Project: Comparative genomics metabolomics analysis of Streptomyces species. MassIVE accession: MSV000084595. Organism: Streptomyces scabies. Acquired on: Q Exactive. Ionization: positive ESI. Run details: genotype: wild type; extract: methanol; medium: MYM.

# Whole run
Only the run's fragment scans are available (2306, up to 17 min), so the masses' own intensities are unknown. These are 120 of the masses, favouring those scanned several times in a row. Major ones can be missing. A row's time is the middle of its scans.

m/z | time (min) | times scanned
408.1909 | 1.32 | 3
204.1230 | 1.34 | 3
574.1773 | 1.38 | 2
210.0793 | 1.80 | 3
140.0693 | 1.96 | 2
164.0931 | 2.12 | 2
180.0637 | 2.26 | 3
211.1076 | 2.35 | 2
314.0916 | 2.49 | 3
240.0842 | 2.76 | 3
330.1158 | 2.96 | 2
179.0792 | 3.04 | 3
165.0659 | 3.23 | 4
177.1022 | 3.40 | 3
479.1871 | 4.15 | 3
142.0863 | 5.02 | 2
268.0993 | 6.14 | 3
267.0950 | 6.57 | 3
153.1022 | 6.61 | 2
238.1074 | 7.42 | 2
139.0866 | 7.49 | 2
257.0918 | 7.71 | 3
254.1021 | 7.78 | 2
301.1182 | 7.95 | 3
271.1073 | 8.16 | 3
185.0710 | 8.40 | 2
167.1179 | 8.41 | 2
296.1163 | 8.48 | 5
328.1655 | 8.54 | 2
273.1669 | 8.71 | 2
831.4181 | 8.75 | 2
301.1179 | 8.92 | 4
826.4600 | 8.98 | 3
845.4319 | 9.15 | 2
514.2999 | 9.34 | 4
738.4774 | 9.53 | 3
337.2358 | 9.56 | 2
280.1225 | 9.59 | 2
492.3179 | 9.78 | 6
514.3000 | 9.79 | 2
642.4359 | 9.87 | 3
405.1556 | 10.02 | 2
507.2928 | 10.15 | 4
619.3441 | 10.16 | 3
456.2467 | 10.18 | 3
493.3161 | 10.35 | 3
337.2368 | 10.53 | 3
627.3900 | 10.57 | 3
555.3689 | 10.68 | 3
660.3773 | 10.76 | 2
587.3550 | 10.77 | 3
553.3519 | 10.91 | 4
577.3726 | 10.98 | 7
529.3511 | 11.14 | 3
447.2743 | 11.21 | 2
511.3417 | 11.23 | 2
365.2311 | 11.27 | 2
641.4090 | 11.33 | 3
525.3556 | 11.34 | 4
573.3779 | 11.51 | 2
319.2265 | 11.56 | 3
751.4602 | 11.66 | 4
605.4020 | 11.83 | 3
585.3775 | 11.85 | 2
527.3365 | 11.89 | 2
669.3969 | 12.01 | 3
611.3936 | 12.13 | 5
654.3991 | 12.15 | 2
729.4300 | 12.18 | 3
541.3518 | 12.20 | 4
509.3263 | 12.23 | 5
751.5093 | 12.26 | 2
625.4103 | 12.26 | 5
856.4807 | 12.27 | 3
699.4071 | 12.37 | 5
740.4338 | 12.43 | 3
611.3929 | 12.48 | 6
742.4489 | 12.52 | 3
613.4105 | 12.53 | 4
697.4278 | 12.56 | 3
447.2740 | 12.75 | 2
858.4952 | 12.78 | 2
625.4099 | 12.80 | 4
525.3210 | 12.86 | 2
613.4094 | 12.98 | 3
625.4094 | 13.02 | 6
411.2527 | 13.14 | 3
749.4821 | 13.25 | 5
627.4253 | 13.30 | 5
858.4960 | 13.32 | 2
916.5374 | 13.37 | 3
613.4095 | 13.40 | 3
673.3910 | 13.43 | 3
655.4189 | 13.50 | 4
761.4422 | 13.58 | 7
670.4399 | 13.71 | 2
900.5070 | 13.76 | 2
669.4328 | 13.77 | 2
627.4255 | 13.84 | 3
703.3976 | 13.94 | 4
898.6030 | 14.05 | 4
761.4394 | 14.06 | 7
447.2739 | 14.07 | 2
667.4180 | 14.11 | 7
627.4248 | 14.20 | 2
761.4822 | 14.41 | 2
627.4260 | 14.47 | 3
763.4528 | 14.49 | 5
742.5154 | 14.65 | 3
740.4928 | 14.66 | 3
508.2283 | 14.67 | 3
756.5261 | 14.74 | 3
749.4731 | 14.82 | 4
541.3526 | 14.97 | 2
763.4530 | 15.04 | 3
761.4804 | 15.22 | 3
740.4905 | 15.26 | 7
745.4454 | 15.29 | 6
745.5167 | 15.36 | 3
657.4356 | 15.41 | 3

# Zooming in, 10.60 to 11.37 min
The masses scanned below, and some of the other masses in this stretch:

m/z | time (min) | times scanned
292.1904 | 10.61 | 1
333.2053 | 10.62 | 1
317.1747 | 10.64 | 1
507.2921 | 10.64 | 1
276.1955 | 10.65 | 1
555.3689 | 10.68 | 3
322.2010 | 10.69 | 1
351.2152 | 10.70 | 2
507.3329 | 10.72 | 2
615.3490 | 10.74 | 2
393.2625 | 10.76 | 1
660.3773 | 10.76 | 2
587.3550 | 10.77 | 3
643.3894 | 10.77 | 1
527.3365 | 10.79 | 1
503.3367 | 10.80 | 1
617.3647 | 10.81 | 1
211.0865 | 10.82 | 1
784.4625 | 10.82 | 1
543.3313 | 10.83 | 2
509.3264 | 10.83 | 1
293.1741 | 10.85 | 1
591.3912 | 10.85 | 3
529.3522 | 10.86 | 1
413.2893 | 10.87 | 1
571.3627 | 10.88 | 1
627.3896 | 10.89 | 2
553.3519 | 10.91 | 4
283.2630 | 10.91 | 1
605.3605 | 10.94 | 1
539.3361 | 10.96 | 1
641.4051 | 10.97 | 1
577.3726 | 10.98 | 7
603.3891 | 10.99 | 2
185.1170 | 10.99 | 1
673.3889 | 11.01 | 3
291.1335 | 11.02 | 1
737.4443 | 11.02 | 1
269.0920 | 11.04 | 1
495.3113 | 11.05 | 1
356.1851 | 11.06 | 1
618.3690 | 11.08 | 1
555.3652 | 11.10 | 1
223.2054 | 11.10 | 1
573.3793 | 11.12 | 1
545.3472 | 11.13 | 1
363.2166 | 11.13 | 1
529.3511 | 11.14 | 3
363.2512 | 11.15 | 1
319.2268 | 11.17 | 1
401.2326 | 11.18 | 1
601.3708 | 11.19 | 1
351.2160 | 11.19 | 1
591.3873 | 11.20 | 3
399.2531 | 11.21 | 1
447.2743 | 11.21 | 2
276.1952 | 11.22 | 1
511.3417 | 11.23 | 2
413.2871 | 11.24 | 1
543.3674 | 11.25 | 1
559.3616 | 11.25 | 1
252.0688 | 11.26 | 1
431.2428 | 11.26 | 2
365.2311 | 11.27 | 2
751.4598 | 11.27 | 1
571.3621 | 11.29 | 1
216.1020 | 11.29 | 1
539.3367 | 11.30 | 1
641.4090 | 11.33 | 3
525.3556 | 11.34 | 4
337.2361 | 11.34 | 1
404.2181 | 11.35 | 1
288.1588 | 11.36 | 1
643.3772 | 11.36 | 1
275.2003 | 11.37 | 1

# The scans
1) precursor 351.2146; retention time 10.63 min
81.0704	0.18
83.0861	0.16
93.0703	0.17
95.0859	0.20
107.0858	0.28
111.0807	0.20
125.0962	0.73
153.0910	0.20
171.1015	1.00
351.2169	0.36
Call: By mass alone: 171.1015 C9H15O3+, 125.0962 C8H13O+, 111.0807 C7H11O+, 107.0858 C8H11+, 95.0859 C7H11+, 93.0703 C7H9+, 83.0861 C6H11+, 81.0704 C6H9+. Formula candidates: C18H32NaO5+, score 0.28. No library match.

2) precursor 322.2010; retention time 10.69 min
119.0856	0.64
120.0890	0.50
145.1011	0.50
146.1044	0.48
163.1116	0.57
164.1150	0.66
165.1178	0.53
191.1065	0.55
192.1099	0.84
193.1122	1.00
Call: Composition C18H28NO4+; not identified further. Some main peaks are unassigned, so the spectrum may be mixed.

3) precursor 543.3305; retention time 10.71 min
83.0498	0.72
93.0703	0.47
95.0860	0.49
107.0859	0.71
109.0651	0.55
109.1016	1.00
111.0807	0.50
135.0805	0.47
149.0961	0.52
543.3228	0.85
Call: By mass alone: 149.0961 C10H13O+, 135.0805 C9H11O+, 111.0807 C7H11O+, 109.1016 C8H13+, 109.0651 C7H9O+, 107.0859 C8H11+, 95.0860 C7H11+, 93.0703 C7H9+. Formula: undetermined. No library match.

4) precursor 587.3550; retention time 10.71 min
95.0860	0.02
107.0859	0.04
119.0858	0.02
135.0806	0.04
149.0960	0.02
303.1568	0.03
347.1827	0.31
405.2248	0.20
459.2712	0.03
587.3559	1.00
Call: By mass alone: 149.0960 C10H13O+, 135.0806 C9H11O+, 119.0858 C9H11+, 107.0859 C8H11+, 95.0860 C7H11+. Formula candidates: C27H56O11P+, score 0.37; C32H52NaO8+, score 0.18. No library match.

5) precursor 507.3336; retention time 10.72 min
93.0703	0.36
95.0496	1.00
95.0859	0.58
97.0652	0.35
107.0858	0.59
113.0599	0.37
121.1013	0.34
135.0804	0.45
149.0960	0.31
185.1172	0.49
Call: By mass alone: 149.0960 C10H13O+, 135.0804 C9H11O+, 121.1013 C9H13+, 113.0599 C6H9O2+, 107.0858 C8H11+, 97.0652 C6H9O+, 95.0859 C7H11+, 95.0496 C6H7O+, 93.0703 C7H9+. Formula: undetermined. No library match.

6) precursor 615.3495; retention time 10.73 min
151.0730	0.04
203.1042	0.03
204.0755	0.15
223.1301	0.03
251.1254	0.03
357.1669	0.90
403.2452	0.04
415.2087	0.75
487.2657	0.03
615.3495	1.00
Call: Likely formula C33H52O9 ([M+Na]+, ion C33H52NaO9+).
Peak assignments: 151.0730 = C7H12NaO2+; 204.0755 = C10H13NaO3+•; 357.1669 = C19H26NaO5+; 403.2452 = C22H36NaO5+; 415.2087 = C22H32NaO6+; 615.3495 = precursor

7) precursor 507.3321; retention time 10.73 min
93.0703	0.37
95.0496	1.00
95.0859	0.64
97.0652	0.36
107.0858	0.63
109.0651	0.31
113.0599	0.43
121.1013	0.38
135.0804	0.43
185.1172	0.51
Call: Ion formula probably C29H47O7+. Another ion of the same compound would help confirm this.
Peak assignments: 93.0703 = C7H9+; 95.0496 = C6H7O+; 95.0859 = C7H11+; 97.0652 = C6H9O+; 107.0858 = C8H11+; 109.0651 = C7H9O+; 113.0599 = C6H9O2+; 121.1013 = C9H13+; 135.0804 = C9H11O+; 185.1172 = C10H17O3+

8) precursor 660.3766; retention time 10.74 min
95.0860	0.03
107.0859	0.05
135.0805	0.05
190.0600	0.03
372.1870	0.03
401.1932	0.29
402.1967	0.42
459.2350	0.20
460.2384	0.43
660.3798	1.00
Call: By mass alone: 135.0805 C9H11O+, 107.0859 C8H11+, 95.0860 C7H11+. Formula: undetermined. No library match.

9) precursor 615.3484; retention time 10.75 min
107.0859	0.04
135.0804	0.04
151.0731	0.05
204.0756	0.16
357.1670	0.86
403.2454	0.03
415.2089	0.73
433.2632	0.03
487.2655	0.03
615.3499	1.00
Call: Likely formula C33H52O9 ([M+Na]+, ion C33H52NaO9+).
Peak assignments: 107.0859 = C8H11+; 135.0804 = C9H11O+; 151.0731 = C7H12NaO2+; 204.0756 = C10H13NaO3+•; 357.1670 = C19H26NaO5+; 415.2089 = C22H32NaO6+; 615.3499 = precursor

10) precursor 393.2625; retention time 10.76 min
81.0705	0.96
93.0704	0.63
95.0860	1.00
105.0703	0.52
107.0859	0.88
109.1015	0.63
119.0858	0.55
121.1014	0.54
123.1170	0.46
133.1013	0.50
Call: Ion formula probably C23H37O5+.
Peak assignments: 81.0705 = C6H9+; 93.0704 = C7H9+; 95.0860 = C7H11+; 105.0703 = C8H9+; 107.0859 = C8H11+; 109.1015 = C8H13+; 119.0858 = C9H11+; 121.1014 = C9H13+; 123.1170 = C9H15+; 133.1013 = C10H13+

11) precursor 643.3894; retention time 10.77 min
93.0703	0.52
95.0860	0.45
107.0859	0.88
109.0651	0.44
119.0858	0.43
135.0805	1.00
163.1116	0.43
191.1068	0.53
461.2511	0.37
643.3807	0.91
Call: By mass alone: 163.1116 C11H15O+, 135.0805 C9H11O+, 119.0858 C9H11+, 109.0651 C7H9O+, 107.0859 C8H11+, 95.0860 C7H11+, 93.0703 C7H9+. Formula: undetermined. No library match.

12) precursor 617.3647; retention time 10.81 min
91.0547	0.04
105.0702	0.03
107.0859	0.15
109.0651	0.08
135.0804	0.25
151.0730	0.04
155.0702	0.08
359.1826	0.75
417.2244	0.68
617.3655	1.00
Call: Ion formula probably C33H54NaO9+.
Peak assignments: 91.0547 = C7H7+; 105.0702 = C8H9+; 107.0859 = C8H11+; 109.0651 = C7H9O+; 135.0804 = C9H11O+; 151.0730 = C7H12NaO2+; 155.0702 = C8H11O3+; 359.1826 = C19H28NaO5+; 417.2244 = C22H34NaO6+; 617.3655 = precursor

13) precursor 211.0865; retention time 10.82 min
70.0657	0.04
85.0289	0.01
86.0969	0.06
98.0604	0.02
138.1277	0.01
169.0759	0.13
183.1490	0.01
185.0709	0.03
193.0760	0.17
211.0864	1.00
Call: Likely 1-acetyl beta carboline, CC(=O)c1nccc2c1[nH]c1ccccc12 (C13H10N2O, [M+H]+).
Ranked candidates for C13H10N2O [M+H]+: 1-acetyl beta carboline, CC(=O)c1nccc2c1[nH]c1ccccc12, p=72%; 1-(9H-pyrido[3,4-b]indol-4-yl)ethanone, CC(=O)c1cncc2[nH]c3ccccc3c12, p=5%; something else, p=23%
Peak assignments: 169.0759 = C11H9N2+ loss of C2H2O; 185.0709 = C11H9N2O+ loss of C2H2; 193.0760 = C13H9N2+ loss of H2O; 211.0864 = precursor

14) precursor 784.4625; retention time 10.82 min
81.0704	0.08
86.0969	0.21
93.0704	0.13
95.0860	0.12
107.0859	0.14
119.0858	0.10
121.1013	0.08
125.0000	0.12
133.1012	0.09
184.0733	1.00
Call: By mass alone: 133.1012 C10H13+, 121.1013 C9H13+, 119.0858 C9H11+, 107.0859 C8H11+, 95.0860 C7H11+, 93.0704 C7H9+, 86.0969 C5H12N+, 81.0704 C6H9+. Formula: undetermined. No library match.

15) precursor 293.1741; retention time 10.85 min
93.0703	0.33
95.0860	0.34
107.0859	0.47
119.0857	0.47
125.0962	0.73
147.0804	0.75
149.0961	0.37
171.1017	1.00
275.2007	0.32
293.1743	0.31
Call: Formula candidates: C17H25O4+, score 0.87. The first would be C17H24O4 as [M+H]+. Under C17H25O4+: assigned ions: 171.1017 C9H15O3+, 149.0961 C10H13O+, 147.0804 C10H11O+, 125.0962 C8H13O+, 119.0857 C9H11+, 107.0859 C8H11+, 95.0860 C7H11+, 93.0703 C7H9+. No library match. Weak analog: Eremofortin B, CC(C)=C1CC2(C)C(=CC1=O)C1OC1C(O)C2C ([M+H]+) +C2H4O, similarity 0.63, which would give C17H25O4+.

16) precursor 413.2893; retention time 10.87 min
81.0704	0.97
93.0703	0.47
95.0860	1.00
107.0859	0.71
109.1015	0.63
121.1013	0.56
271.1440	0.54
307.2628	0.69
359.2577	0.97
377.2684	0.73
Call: Likely formula C23H40O6 ([M+H]+, ion C23H41O6+).
Peak assignments: 81.0704 = C6H9+; 93.0703 = C7H9+; 95.0860 = C7H11+; 107.0859 = C8H11+; 109.1015 = C8H13+; 121.1013 = C9H13+; 307.2628 = C20H35O2+ loss of C3H6O4; 359.2577 = C23H35O3+ loss of 3 H2O; 377.2684 = C23H37O4+ loss of 2 H2O

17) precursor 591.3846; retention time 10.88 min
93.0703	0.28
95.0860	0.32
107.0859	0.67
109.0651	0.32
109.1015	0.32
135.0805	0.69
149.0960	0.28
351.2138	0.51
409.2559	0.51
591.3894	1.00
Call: By mass alone: 149.0960 C10H13O+, 135.0805 C9H11O+, 109.1015 C8H13+, 109.0651 C7H9O+, 107.0859 C8H11+, 95.0860 C7H11+, 93.0703 C7H9+. Formula candidates: C29H55N2O10+, score 0.44. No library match.

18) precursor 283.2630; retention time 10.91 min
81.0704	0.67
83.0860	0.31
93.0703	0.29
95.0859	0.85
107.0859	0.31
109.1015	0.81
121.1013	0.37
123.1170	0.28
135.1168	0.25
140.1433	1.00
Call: Composition C18H35O2+; not identified further. Class: Fatty Acyls.
Peak assignments: 81.0704 = C6H9+; 83.0860 = C6H11+; 93.0703 = C7H9+; 95.0859 = C7H11+ loss of C11H24O2; 107.0859 = C8H11+; 109.1015 = C8H13+ loss of C10H22O2; 121.1013 = C9H13+; 123.1170 = C9H15+ loss of C9H20O2; 135.1168 = C10H15+

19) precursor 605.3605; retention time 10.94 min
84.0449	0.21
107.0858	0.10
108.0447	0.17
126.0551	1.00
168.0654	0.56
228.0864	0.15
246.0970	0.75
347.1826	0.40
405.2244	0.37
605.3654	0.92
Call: By mass alone: 168.0654 C8H10NO3+, 126.0551 C6H8NO2+, 108.0447 C6H6NO+, 107.0858 C8H11+, 84.0449 C4H6NO+. Formula: undetermined. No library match.

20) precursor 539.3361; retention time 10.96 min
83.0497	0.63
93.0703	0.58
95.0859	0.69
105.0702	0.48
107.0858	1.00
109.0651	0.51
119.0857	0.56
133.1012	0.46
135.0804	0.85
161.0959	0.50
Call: Ion formula probably C33H47O6+.
Peak assignments: 83.0497 = C5H7O+; 93.0703 = C7H9+; 95.0859 = C7H11+; 105.0702 = C8H9+; 107.0858 = C8H11+; 109.0651 = C7H9O+; 119.0857 = C9H11+; 133.1012 = C10H13+; 135.0804 = C9H11O+; 161.0959 = C11H13O+

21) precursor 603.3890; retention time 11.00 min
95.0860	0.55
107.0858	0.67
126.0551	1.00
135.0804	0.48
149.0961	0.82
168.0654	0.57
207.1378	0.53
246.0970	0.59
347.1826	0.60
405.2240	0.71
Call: Ion formula probably C35H55O8+.
Peak assignments: 95.0860 = C7H11+; 107.0858 = C8H11+; 135.0804 = C9H11O+; 149.0961 = C10H13O+; 207.1378 = C13H19O2+

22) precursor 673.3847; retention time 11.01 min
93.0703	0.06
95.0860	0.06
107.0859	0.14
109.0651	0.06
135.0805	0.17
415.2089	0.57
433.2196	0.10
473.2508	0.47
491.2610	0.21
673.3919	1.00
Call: By mass alone: 135.0805 C9H11O+, 109.0651 C7H9O+, 107.0859 C8H11+, 95.0860 C7H11+, 93.0703 C7H9+. Formula candidates: C31H63O11P2+, score 0.10. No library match.

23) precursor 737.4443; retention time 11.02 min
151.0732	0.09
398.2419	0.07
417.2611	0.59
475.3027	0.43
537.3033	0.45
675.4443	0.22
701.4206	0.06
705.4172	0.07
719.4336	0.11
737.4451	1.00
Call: Likely formula C38H66O12 ([M+Na]+, ion C38H66NaO12+).
Peak assignments: 151.0732 = C7H12NaO2+; 417.2611 = C23H38NaO5+; 475.3027 = C26H44NaO6+; 537.3033 = C27H46NaO9+; 675.4443 = C37H64NaO9+ loss of CH2O3; 719.4336 = C38H64NaO11+ loss of H2O; 737.4451 = precursor

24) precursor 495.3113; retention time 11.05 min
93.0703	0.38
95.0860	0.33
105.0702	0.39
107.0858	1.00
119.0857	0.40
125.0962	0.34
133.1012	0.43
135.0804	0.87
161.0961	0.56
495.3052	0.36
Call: Ion formula probably C31H43O5+.
Peak assignments: 93.0703 = C7H9+; 95.0860 = C7H11+; 105.0702 = C8H9+; 107.0858 = C8H11+; 119.0857 = C9H11+; 125.0962 = C8H13O+; 133.1012 = C10H13+; 135.0804 = C9H11O+; 161.0961 = C11H13O+

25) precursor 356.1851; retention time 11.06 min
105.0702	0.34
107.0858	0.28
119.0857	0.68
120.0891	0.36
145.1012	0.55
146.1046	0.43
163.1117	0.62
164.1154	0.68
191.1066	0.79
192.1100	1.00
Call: Ion formula probably C21H26NO4+. Another ion of the same compound would help confirm this.
Peak assignments: 105.0702 = C8H9+; 107.0858 = C8H11+; 119.0857 = C9H11+; 145.1012 = C11H13+; 163.1117 = C11H15O+ loss of C10H11NO3; 191.1066 = C12H15O2+ loss of C9H11NO2

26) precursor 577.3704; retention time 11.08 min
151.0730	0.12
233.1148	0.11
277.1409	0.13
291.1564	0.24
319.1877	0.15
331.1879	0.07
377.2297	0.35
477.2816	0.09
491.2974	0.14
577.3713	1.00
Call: Formula: undetermined. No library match.

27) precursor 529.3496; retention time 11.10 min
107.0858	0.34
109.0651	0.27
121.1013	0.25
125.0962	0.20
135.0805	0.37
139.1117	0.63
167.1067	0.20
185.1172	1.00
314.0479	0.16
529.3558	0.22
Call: Formula candidates: C25H54O9P+, score 0.53; C30H50NaO6+, score 0.23; C27H49N2O8+, score 0.13. The first would be C25H53O9P as [M+H]+. Under C25H54O9P+: assigned product ions: 185.1172 C10H17O3+, 167.1067 C10H15O2+, 139.1117 C9H15O+, 135.0805 C9H11O+, 125.0962 C8H13O+, 121.1013 C9H13+, 109.0651 C7H9O+, 107.0858 C8H11+. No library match.

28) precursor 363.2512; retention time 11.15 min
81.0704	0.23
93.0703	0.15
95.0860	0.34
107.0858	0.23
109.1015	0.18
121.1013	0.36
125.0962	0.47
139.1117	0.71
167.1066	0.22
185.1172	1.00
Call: Ion formula probably C22H35O4+.
Peak assignments: 81.0704 = C6H9+; 93.0703 = C7H9+; 95.0860 = C7H11+; 107.0858 = C8H11+; 109.1015 = C8H13+; 121.1013 = C9H13+; 125.0962 = C8H13O+; 139.1117 = C9H15O+; 167.1066 = C10H15O2+ loss of C12H20O2; 185.1172 = C10H17O3+ loss of C12H18O

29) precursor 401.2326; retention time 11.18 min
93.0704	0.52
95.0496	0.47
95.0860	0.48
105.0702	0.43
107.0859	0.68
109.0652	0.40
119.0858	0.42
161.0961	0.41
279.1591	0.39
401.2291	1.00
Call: By mass alone: 119.0858 C9H11+, 109.0652 C7H9O+, 107.0859 C8H11+, 105.0702 C8H9+, 95.0860 C7H11+, 95.0496 C6H7O+, 93.0704 C7H9+. Formula: undetermined. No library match.

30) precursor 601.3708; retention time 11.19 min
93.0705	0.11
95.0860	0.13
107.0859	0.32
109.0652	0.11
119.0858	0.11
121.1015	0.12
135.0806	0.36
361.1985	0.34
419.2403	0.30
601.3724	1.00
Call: Likely formula C33H54O8 ([M+Na]+, ion C33H54NaO8+). A better scan would help confirm this.
Peak assignments: 93.0705 = C7H9+; 95.0860 = C7H11+; 107.0859 = C8H11+; 109.0652 = C7H9O+; 119.0858 = C9H11+; 121.1015 = C9H13+; 135.0806 = C9H11O+; 361.1985 = C19H30NaO5+; 419.2403 = C22H36NaO6+ loss of C11H18O2; 601.3724 = precursor

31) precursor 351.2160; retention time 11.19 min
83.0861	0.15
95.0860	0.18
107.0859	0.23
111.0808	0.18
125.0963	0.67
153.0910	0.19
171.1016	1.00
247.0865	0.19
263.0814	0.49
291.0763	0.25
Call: Likely formula C20H30O5 ([M+H]+, ion C20H31O5+).
Peak assignments: 83.0861 = C6H11+; 95.0860 = C7H11+; 107.0859 = C8H11+; 111.0808 = C7H11O+; 125.0963 = C8H13O+; 153.0910 = C9H13O2+ loss of C11H18O3; 171.1016 = C9H15O3+ loss of C11H16O2

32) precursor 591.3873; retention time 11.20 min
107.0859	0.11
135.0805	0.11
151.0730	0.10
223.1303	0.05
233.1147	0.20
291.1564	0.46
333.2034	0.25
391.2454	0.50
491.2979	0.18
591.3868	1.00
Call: By mass alone: 135.0805 C9H11O+, 107.0859 C8H11+. Formula candidates: C32H56NaO8+, score 0.13. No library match.

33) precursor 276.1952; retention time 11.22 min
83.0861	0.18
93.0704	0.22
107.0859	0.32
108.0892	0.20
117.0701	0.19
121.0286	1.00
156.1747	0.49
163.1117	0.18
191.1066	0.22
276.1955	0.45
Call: Likely formula C17H25NO2 ([M+H]+, ion C17H26NO2+).
Peak assignments: 83.0861 = C6H11+ loss of C11H15NO2; 93.0704 = C7H9+ loss of C10H17NO2; 107.0859 = C8H11+ loss of C9H15NO2; 117.0701 = C9H9+ loss of C8H17NO2; 121.0286 = C7H5O2+ loss of C10H21N; 156.1747 = C10H22N+ loss of C7H4O2; 163.1117 = C11H15O+ loss of C6H11NO; 191.1066 = C12H15O2+ loss of C5H11N; 276.1955 = precursor

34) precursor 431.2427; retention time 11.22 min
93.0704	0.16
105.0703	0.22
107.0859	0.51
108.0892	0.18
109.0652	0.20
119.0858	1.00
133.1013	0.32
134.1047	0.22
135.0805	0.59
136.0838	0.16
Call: Likely formula C25H34O6 ([M+H]+, ion C25H35O6+).
Peak assignments: 93.0704 = C7H9+; 105.0703 = C8H9+; 107.0859 = C8H11+; 109.0652 = C7H9O+; 119.0858 = C9H11+; 133.1013 = C10H13+; 135.0805 = C9H11O+

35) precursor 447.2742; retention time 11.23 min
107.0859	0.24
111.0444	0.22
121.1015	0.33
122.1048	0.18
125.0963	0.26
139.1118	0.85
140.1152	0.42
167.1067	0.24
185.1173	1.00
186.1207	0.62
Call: Ion formula probably C26H39O6+.
Peak assignments: 107.0859 = C8H11+; 111.0444 = C6H7O2+; 121.1015 = C9H13+; 125.0963 = C8H13O+; 139.1118 = C9H15O+; 167.1067 = C10H15O2+; 185.1173 = C10H17O3+

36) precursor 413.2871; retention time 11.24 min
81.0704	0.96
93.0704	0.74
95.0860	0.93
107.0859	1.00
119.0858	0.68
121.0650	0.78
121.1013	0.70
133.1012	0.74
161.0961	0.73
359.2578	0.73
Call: By mass alone: 161.0961 C11H13O+, 133.1012 C10H13+, 121.1013 C9H13+, 121.0650 C8H9O+, 119.0858 C9H11+, 107.0859 C8H11+, 95.0860 C7H11+, 93.0704 C7H9+, 81.0704 C6H9+. Formula candidates: C27H41OS+, score 0.10; C21H42NaO6+, score 0.09. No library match.

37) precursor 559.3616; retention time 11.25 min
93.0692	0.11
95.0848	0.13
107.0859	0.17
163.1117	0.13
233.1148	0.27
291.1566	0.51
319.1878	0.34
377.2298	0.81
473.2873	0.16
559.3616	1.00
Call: By mass alone: 163.1117 C11H15O+, 107.0859 C8H11+. Formula: undetermined. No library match.

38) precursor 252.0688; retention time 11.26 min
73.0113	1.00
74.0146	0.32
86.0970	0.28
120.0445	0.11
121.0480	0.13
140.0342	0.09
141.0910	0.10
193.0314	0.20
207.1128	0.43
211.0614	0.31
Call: By mass alone: 140.0342 C6H6NO3+. Formula: undetermined. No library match.

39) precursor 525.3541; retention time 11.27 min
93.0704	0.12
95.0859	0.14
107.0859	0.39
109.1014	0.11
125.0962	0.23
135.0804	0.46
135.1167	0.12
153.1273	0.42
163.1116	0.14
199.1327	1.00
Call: By mass alone: 163.1116 C11H15O+, 153.1273 C10H17O+, 135.1167 C10H15+, 135.0804 C9H11O+, 125.0962 C8H13O+, 109.1014 C8H13+, 107.0859 C8H11+, 95.0859 C7H11+, 93.0704 C7H9+. Formula candidates: C28H49N2O7+, score 0.24. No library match.

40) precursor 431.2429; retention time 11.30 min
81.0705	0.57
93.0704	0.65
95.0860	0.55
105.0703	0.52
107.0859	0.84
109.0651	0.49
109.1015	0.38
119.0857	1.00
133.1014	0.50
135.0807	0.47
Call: By mass alone: 135.0807 C9H11O+, 133.1014 C10H13+, 119.0857 C9H11+, 109.1015 C8H13+, 109.0651 C7H9O+, 107.0859 C8H11+, 105.0703 C8H9+, 95.0860 C7H11+, 93.0704 C7H9+. Formula: undetermined. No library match.

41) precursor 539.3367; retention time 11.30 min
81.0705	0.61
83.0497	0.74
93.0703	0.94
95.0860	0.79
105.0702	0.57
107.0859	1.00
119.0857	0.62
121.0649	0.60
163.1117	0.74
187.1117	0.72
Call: Ion formula probably C33H47O6+.
Peak assignments: 81.0705 = C6H9+; 83.0497 = C5H7O+; 93.0703 = C7H9+; 95.0860 = C7H11+; 105.0702 = C8H9+; 107.0859 = C8H11+; 119.0857 = C9H11+; 121.0649 = C8H9O+; 163.1117 = C11H15O+; 187.1117 = C13H15O+

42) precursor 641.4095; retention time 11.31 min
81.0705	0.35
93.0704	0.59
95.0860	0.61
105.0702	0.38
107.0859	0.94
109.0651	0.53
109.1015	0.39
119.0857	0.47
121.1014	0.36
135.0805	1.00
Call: By mass alone: 135.0805 C9H11O+, 121.1014 C9H13+, 119.0857 C9H11+, 109.1015 C8H13+, 109.0651 C7H9O+, 107.0859 C8H11+, 105.0702 C8H9+, 95.0860 C7H11+, 93.0704 C7H9+. Formula candidates: C31H61O13+, score 0.43. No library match.

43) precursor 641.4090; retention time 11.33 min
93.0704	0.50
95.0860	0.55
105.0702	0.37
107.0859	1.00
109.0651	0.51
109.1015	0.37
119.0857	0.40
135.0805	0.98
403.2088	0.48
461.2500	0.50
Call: By mass alone: 135.0805 C9H11O+, 119.0857 C9H11+, 109.1015 C8H13+, 109.0651 C7H9O+, 107.0859 C8H11+, 105.0702 C8H9+, 95.0860 C7H11+, 93.0704 C7H9+. Formula candidates: C31H61O13+, score 0.16. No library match.

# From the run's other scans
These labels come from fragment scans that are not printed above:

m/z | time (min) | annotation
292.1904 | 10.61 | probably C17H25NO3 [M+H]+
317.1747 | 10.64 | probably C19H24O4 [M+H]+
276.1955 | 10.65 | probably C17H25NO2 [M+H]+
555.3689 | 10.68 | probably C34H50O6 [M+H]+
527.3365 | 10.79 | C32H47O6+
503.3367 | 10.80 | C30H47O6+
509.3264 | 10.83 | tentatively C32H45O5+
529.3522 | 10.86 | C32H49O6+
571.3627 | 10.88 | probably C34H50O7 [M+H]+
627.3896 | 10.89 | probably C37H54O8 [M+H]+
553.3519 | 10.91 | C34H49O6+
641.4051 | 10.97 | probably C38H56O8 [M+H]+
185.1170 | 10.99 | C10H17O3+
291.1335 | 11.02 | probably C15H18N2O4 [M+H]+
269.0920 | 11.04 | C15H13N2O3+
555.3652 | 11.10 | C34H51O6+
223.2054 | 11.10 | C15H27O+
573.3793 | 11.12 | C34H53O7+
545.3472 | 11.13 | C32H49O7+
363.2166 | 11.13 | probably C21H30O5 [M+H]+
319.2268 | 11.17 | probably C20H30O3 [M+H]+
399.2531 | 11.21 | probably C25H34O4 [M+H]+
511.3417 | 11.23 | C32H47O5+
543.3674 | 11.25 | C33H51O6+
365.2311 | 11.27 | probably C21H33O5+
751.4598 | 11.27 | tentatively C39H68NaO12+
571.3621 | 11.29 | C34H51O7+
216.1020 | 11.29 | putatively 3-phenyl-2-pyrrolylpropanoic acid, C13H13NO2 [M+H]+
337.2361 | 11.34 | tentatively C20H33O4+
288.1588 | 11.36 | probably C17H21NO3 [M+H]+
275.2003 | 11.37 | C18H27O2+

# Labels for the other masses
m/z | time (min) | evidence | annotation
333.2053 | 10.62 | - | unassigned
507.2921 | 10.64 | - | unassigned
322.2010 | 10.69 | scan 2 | probably C18H28NO4+ (the spectrum may be mixed)
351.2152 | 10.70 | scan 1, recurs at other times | unassigned (perhaps background, or a peak's tail)
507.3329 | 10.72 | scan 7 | tentatively C29H47O7+
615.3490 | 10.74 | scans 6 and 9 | probably C33H52O9 [M+Na]+
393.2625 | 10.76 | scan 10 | tentatively C23H37O5+
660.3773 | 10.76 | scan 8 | unassigned
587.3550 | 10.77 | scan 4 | unassigned
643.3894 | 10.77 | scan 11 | unassigned
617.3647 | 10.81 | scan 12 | tentatively C33H54NaO9+
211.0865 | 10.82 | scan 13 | likely 1-acetyl beta carboline, C13H10N2O [M+H]+
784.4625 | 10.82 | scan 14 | unassigned
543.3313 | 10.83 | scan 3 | unassigned
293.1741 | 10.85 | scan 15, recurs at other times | unassigned (perhaps background, or a peak's tail)
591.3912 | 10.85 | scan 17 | unassigned
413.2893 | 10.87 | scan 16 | probably C23H40O6 [M+H]+
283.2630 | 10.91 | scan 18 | C18H35O2+
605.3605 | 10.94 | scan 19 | unassigned
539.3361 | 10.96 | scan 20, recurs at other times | tentatively C33H47O6+ (perhaps background, or a peak's tail)
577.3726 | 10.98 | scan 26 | unassigned
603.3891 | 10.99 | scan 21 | tentatively C35H55O8+
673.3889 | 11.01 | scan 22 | unassigned
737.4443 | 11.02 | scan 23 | probably C38H66O12 [M+Na]+
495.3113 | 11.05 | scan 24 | tentatively C31H43O5+
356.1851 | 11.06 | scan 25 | tentatively C21H26NO4+
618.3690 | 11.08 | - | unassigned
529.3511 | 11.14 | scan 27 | unassigned
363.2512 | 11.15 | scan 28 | tentatively C22H35O4+
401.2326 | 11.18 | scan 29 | unassigned
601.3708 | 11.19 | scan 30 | probably C33H54O8 [M+Na]+
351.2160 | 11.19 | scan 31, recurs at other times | probably C20H30O5 [M+H]+ (perhaps background, or a peak's tail)
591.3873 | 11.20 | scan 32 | unassigned
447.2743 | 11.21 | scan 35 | tentatively C26H39O6+
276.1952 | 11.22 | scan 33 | probably C17H25NO2 [M+H]+
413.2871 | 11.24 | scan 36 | unassigned
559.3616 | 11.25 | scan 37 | unassigned
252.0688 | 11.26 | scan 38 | unassigned
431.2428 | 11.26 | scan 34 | probably C25H34O6 [M+H]+
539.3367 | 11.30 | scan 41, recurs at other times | tentatively C33H47O6+ (perhaps background, or a peak's tail)
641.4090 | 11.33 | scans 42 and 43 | unassigned
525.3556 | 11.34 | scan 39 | unassigned
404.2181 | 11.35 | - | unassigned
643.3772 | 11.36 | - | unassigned